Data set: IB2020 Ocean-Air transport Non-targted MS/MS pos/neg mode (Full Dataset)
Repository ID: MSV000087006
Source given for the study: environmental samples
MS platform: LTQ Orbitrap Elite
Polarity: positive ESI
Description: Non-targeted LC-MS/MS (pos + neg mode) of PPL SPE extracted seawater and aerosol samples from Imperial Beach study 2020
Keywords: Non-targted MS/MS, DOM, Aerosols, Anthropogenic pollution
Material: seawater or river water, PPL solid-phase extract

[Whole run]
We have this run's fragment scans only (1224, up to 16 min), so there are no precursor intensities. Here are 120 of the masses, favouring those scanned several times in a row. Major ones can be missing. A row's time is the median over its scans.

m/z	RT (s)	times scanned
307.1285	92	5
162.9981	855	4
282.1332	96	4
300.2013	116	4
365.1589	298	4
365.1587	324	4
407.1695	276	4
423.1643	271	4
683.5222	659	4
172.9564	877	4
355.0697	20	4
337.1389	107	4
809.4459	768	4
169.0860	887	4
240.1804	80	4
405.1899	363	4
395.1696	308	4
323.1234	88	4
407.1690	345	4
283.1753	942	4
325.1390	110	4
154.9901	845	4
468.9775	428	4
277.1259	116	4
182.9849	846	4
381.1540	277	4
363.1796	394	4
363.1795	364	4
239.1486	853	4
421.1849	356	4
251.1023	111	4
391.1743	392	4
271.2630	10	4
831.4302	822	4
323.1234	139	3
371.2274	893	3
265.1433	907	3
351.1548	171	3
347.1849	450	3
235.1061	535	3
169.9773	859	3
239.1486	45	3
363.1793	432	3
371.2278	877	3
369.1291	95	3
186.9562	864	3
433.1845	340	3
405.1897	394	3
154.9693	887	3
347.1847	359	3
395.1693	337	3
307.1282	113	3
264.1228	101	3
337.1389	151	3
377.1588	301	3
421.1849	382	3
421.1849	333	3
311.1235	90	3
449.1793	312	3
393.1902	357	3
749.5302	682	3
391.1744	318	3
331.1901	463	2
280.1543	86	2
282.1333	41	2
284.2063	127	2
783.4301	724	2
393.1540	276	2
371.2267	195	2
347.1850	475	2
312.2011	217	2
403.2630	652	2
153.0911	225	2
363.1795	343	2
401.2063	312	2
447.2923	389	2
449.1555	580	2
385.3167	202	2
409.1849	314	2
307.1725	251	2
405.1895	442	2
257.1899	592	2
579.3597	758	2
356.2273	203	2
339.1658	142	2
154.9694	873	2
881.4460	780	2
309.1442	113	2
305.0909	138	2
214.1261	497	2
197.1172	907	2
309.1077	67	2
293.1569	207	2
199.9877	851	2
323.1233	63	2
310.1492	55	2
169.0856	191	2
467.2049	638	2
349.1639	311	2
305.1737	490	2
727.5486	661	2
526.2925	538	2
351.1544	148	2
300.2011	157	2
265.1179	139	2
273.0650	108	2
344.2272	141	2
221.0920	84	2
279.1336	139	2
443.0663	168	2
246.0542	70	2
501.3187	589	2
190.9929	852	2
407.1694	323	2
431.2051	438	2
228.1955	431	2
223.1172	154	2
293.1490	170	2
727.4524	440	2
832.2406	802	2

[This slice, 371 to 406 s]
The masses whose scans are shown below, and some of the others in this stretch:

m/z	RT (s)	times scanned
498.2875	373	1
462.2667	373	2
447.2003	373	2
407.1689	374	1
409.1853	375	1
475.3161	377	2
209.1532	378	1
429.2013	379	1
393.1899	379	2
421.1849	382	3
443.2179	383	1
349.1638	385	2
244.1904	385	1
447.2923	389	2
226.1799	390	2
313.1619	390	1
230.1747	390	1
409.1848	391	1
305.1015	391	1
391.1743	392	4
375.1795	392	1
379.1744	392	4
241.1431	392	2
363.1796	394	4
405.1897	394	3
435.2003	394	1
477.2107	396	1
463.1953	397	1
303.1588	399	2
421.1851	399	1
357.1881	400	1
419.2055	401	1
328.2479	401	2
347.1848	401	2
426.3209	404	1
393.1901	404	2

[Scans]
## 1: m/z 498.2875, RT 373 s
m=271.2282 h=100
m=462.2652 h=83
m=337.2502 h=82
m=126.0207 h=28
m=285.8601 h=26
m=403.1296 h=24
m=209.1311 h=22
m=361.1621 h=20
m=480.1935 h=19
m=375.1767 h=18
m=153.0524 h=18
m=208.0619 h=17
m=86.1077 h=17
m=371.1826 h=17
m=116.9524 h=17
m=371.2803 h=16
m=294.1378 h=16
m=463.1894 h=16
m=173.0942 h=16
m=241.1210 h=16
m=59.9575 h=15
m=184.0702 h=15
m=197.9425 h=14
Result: Composition C26H44NO6S+; not identified further. Estimated probability 0.99. Class: Steroids and steroid derivatives.
Fragment ions: 126.0207 C2H8NO3S+; 208.0619 C7H14NO4S+; 209.1311 C16H17+; 241.1210 C16H17O2+; 271.2282 C19H29N+•; 337.2502 C24H33O+; 371.2803 C24H37NO2+•; 462.2652 C26H40NO4S+ (loss of 2 H2O)

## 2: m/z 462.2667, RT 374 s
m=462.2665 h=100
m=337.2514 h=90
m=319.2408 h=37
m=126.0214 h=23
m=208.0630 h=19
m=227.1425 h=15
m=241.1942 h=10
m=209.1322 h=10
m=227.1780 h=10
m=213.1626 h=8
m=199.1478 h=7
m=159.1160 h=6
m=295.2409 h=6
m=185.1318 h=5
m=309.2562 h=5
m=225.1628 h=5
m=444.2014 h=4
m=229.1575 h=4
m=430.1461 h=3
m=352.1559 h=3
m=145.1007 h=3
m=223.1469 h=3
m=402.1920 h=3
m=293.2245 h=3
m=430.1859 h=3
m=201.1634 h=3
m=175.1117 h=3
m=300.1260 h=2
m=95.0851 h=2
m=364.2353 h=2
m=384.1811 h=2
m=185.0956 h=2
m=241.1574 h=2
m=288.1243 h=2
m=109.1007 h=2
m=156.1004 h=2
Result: Tentative composition C26H40NO4S+. Estimated probability 0.64.
Fragment ions: 126.0214 C2H8NO3S+; 159.1160 C12H15+; 185.1318 C14H17+; 199.1478 C15H19+; 208.0630 C7H14NO4S+; 209.1322 C16H17+; 213.1626 C16H21+; 225.1628 C17H21+; 227.1425 C16H19O+; 227.1780 C17H23+; 229.1575 C16H21O+; 241.1942 C18H25+; 295.2409 C22H31+; 309.2562 C23H33+; 319.2408 C24H31+; 337.2514 C24H33O+; 462.2665 C26H40NO4S+ precursor

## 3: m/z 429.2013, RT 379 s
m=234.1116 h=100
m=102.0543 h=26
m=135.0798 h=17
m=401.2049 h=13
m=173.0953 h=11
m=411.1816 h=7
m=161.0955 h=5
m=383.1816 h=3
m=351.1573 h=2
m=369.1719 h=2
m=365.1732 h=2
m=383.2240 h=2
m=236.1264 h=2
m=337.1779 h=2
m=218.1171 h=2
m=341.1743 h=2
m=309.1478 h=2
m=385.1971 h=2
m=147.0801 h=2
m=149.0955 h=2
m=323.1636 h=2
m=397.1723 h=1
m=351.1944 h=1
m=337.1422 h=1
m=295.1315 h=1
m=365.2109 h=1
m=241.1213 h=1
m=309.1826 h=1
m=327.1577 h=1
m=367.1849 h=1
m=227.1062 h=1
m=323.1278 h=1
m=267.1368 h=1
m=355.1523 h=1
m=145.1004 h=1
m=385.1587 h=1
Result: C23H29N2O6+; most likely C23H28N2O6 as [M+H]+. No structure assigned. Estimated probability 0.81.
Fragment ions: 102.0543 C4H8NO2+; 135.0798 C9H11O+; 161.0955 C11H13O+; 173.0953 C12H13O+; 234.1116 C13H16NO3+; 401.2049 C22H29N2O5+ (loss of CO)
Chance of each structure for C23H28N2O6 [M+H]+: CC(C)(c1ccc(OCC(O)CNC=O)cc1)c1ccc(OCC2CNC(=O)O2)cc1 (in silico), p=15%; not listed, p=85%

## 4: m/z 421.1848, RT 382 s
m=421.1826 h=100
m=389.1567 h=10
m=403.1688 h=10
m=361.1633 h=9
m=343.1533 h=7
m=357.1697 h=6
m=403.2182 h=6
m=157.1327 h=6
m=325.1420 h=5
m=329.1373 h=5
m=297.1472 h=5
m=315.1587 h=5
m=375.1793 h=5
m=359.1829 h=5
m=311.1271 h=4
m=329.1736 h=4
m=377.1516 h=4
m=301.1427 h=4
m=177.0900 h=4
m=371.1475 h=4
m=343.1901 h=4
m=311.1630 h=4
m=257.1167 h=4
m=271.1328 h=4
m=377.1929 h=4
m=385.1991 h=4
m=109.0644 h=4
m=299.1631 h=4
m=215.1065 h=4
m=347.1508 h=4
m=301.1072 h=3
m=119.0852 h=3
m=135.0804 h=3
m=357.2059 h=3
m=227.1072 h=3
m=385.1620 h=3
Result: C22H29O8+; most likely C22H28O8 as [M+H]+. No structure assigned. Estimated probability 0.84.
Fragment ions: 109.0644 C7H9O+; 119.0852 C9H11+; 135.0804 C9H11O+; 177.0900 C11H13O2+; 215.1065 C14H15O2+; 257.1167 C16H17O3+; 297.1472 C19H21O3+; 299.1631 C19H23O3+; 301.1427 C18H21O4+; 311.1271 C19H19O4+; 311.1630 C20H23O3+; 315.1587 C19H23O4+; 325.1420 C20H21O4+; 329.1373 C19H21O5+ (loss of C3H8O3); 329.1736 C20H25O4+ (loss of C2H4O4); 343.1533 C20H23O5+ (loss of C2H6O3); 359.1829 C21H27O5+ (loss of CH2O3); 361.1633 C20H25O6+ (loss of C2H4O2); 371.1475 C21H23O6+; 375.1793 C21H27O6+ (loss of CH2O2); 377.1929 C21H29O6+ (loss of CO2); 385.1620 C22H25O6+ (loss of 2 H2O); 389.1567 C21H25O7+ (loss of CH4O); 421.1826 C22H29O8+ precursor
Chance of each structure for C22H28O8 [M+H]+: COC1=C(OC)C(=O)C2(C)C(C1)CC1OC(=O)CC3(O)C(C)=C(OC)C(=O)C2C13C, p=15%; not listed, p=85%

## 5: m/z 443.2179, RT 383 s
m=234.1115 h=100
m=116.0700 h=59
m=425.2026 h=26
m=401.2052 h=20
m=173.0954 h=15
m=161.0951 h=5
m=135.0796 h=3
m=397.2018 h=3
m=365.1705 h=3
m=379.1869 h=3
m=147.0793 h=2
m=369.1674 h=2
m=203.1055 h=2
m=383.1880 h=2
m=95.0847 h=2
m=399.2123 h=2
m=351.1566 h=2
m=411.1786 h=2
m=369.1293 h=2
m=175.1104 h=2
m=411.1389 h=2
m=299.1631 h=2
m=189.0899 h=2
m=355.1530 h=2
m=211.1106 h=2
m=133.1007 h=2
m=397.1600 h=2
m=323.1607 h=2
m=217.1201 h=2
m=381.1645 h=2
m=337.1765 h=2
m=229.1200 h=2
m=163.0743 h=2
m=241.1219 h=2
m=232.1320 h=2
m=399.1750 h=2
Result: Composition C24H31N2O6+; not identified further. Estimated probability 0.99. Class: Benzene and substituted derivatives.
Fragment ions: 116.0700 C5H10NO2+; 161.0951 C11H13O+; 173.0954 C12H13O+; 234.1115 C13H16NO3+; 401.2052 C22H29N2O5+ (loss of C2H2O)

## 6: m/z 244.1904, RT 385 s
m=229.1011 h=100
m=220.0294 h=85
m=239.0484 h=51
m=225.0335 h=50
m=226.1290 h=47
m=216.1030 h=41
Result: Composition C13H26NO3+; not identified further. A better scan would help confirm this.

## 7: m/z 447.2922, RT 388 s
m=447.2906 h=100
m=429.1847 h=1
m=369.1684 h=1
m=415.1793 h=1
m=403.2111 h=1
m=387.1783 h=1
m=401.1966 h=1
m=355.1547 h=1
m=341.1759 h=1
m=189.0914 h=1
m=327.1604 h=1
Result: Composition C21H44NaO8+; not identified further. This ion alone may not settle the call.

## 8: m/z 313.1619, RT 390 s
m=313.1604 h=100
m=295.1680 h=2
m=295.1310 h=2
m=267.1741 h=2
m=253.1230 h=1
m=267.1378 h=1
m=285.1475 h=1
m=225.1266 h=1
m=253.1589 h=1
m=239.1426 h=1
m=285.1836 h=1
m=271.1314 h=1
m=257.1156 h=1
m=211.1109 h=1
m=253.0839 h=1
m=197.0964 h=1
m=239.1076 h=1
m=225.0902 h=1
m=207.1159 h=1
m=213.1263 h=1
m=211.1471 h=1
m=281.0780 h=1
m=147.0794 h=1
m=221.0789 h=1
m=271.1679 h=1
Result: Tentative composition C14H26NaO6+. This ion alone may not settle the call.

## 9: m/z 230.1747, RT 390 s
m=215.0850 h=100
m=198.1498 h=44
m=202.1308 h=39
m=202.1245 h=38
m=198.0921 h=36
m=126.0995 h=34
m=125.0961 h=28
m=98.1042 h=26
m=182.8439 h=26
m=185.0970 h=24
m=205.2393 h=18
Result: Tentative composition C12H24NO3+.

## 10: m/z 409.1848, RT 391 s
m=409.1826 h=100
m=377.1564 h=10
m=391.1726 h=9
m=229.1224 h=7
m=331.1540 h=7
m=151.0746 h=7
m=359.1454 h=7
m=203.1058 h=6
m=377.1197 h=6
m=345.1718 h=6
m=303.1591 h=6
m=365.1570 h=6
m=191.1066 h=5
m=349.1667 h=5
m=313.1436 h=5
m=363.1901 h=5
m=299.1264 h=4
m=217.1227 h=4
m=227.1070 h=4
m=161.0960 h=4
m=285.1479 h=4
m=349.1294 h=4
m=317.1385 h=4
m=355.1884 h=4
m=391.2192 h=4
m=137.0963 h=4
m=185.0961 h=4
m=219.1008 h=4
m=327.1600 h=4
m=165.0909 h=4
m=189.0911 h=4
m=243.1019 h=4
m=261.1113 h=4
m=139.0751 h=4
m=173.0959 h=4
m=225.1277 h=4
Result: Tentative composition C21H29O8+.

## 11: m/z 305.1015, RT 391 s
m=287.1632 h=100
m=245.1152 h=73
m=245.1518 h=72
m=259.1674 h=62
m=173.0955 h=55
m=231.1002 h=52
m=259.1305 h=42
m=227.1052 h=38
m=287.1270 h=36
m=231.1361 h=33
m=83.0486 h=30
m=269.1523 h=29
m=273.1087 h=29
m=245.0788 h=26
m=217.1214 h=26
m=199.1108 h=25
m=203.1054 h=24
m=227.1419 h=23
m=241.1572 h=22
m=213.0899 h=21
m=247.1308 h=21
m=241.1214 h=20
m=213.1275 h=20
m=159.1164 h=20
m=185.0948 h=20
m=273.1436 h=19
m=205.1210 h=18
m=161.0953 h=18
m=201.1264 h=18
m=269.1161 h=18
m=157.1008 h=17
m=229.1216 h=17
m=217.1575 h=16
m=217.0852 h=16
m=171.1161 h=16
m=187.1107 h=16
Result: Probably not a sample metabolite as such: calcium adduct ion, CaC11H20N3O3Na+. Estimated probability 0.54.

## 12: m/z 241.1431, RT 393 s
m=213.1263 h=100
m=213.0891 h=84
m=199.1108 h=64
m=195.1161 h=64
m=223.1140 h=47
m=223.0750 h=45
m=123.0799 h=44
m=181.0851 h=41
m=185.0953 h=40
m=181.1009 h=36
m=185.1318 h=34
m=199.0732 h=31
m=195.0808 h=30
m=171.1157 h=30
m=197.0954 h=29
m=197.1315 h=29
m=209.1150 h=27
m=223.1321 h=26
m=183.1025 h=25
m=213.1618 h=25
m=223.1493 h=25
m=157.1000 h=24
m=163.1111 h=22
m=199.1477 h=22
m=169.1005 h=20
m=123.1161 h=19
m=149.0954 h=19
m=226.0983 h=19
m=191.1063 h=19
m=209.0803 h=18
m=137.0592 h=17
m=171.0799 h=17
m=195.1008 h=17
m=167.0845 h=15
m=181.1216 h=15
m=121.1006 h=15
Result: Tentative composition C13H21O4+. A better scan would help confirm this.

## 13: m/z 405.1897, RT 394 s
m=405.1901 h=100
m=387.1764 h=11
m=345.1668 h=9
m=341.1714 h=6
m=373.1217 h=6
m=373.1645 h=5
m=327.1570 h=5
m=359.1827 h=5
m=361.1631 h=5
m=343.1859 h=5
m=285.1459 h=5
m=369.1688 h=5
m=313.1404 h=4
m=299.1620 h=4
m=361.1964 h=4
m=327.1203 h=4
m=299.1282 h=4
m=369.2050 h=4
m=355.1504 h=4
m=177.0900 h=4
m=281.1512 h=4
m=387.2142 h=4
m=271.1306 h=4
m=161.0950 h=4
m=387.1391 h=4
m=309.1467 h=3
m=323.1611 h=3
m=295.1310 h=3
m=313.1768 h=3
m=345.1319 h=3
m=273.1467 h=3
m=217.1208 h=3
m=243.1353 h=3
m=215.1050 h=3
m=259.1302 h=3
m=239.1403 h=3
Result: C22H29O7+; most likely C22H28O7 as [M+H]+. No structure assigned.

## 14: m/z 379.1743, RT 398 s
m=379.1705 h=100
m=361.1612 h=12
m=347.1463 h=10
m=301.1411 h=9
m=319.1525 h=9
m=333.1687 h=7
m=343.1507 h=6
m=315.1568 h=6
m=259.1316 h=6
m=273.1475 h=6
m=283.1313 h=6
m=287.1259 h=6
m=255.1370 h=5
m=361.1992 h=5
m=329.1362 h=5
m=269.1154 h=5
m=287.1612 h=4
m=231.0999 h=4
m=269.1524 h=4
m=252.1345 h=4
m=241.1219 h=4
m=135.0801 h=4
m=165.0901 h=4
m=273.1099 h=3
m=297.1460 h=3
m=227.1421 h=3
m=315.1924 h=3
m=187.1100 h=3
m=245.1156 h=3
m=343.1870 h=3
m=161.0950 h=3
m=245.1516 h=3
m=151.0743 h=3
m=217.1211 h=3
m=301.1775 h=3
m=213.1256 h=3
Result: Neutral losses: H2O to 361.1612, CH4O to 347.1463, CH2O2 to 333.1687, C2H4O2 to 319.1525. Low-mass fragments fit 135.0801 C9H11O+. Formula: undetermined. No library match.

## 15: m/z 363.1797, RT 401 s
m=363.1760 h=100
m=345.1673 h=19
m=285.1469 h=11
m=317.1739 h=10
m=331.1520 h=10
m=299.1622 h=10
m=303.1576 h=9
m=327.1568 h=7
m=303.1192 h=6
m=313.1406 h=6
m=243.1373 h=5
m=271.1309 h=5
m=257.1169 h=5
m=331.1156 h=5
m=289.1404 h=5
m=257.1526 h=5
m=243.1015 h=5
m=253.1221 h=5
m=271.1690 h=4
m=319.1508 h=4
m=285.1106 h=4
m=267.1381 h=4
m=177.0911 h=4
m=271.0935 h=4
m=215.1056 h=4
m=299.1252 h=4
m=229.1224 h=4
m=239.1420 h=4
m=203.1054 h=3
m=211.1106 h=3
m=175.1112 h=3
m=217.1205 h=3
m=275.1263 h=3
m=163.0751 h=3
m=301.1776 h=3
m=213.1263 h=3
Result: Neutral losses: H2O to 345.1673, CH4O to 331.1520, CH2O2 to 317.1739, CH2O2 + H2O to 299.1622. Formula: undetermined. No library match. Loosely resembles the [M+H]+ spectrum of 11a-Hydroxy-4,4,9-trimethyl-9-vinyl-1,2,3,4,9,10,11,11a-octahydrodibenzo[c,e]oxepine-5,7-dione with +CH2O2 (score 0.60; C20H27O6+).

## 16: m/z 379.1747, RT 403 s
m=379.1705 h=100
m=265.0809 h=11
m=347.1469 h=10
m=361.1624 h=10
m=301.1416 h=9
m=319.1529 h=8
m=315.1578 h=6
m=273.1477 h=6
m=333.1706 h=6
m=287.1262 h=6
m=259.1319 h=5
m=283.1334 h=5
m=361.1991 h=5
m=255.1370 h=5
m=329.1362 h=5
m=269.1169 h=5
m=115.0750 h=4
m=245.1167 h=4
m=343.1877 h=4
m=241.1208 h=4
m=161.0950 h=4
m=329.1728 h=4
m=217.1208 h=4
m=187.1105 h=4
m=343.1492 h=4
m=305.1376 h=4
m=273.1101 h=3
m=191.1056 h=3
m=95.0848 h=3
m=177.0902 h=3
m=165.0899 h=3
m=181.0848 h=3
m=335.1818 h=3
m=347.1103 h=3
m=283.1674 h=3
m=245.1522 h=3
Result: Neutral losses: H2O to 361.1624, CH4O to 347.1469, C2H4O2 to 319.1529, CH2O2 + H2O to 315.1578. Low-mass fragments fit 115.0750 C6H11O2+, 95.0848 C7H11+. Formula: undetermined. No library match.

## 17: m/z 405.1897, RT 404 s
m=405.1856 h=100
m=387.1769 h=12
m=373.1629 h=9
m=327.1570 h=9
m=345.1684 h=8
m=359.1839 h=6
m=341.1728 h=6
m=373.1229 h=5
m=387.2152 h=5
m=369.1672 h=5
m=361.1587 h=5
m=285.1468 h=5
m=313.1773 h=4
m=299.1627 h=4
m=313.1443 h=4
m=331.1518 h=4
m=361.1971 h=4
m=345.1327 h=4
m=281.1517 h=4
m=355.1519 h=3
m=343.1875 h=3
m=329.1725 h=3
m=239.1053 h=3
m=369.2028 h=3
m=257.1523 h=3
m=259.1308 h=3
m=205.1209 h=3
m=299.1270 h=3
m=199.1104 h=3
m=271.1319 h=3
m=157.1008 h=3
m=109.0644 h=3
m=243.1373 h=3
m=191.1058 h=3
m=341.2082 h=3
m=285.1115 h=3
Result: Neutral losses: H2O to 387.1769, CH4O to 373.1629, CH2O2 to 359.1839, C2H4O2 to 345.1684. Low-mass fragments fit 157.1008 C12H13+, 109.0644 C7H9O+. Formula: undetermined. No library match.

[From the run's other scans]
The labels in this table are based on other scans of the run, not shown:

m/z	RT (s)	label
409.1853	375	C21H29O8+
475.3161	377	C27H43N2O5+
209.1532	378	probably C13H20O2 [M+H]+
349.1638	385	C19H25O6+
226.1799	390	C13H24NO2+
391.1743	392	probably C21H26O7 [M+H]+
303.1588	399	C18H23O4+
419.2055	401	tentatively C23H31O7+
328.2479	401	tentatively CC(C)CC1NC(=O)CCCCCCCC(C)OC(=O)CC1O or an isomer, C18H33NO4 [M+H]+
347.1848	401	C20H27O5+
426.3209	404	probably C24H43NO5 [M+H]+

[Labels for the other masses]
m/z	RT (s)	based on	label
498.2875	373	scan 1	C26H44NO6S+
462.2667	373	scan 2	tentatively C26H40NO4S+
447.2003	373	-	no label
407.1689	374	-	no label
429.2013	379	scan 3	probably C23H28N2O6 [M+H]+
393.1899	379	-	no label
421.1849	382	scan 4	probably C22H28O8 [M+H]+
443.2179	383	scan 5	C24H31N2O6+
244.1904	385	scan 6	probably C13H26NO3+
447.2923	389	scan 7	probably C21H44NaO8+
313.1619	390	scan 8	tentatively C14H26NaO6+
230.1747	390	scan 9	tentatively C12H24NO3+
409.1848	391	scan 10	tentatively C21H29O8+
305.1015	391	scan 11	probably a calcium adduct ion
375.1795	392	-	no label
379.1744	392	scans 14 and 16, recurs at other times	no label (perhaps background, or a peak's tail)
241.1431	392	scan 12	tentatively C13H21O4+
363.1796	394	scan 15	no label
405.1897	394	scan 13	probably C22H28O7 [M+H]+
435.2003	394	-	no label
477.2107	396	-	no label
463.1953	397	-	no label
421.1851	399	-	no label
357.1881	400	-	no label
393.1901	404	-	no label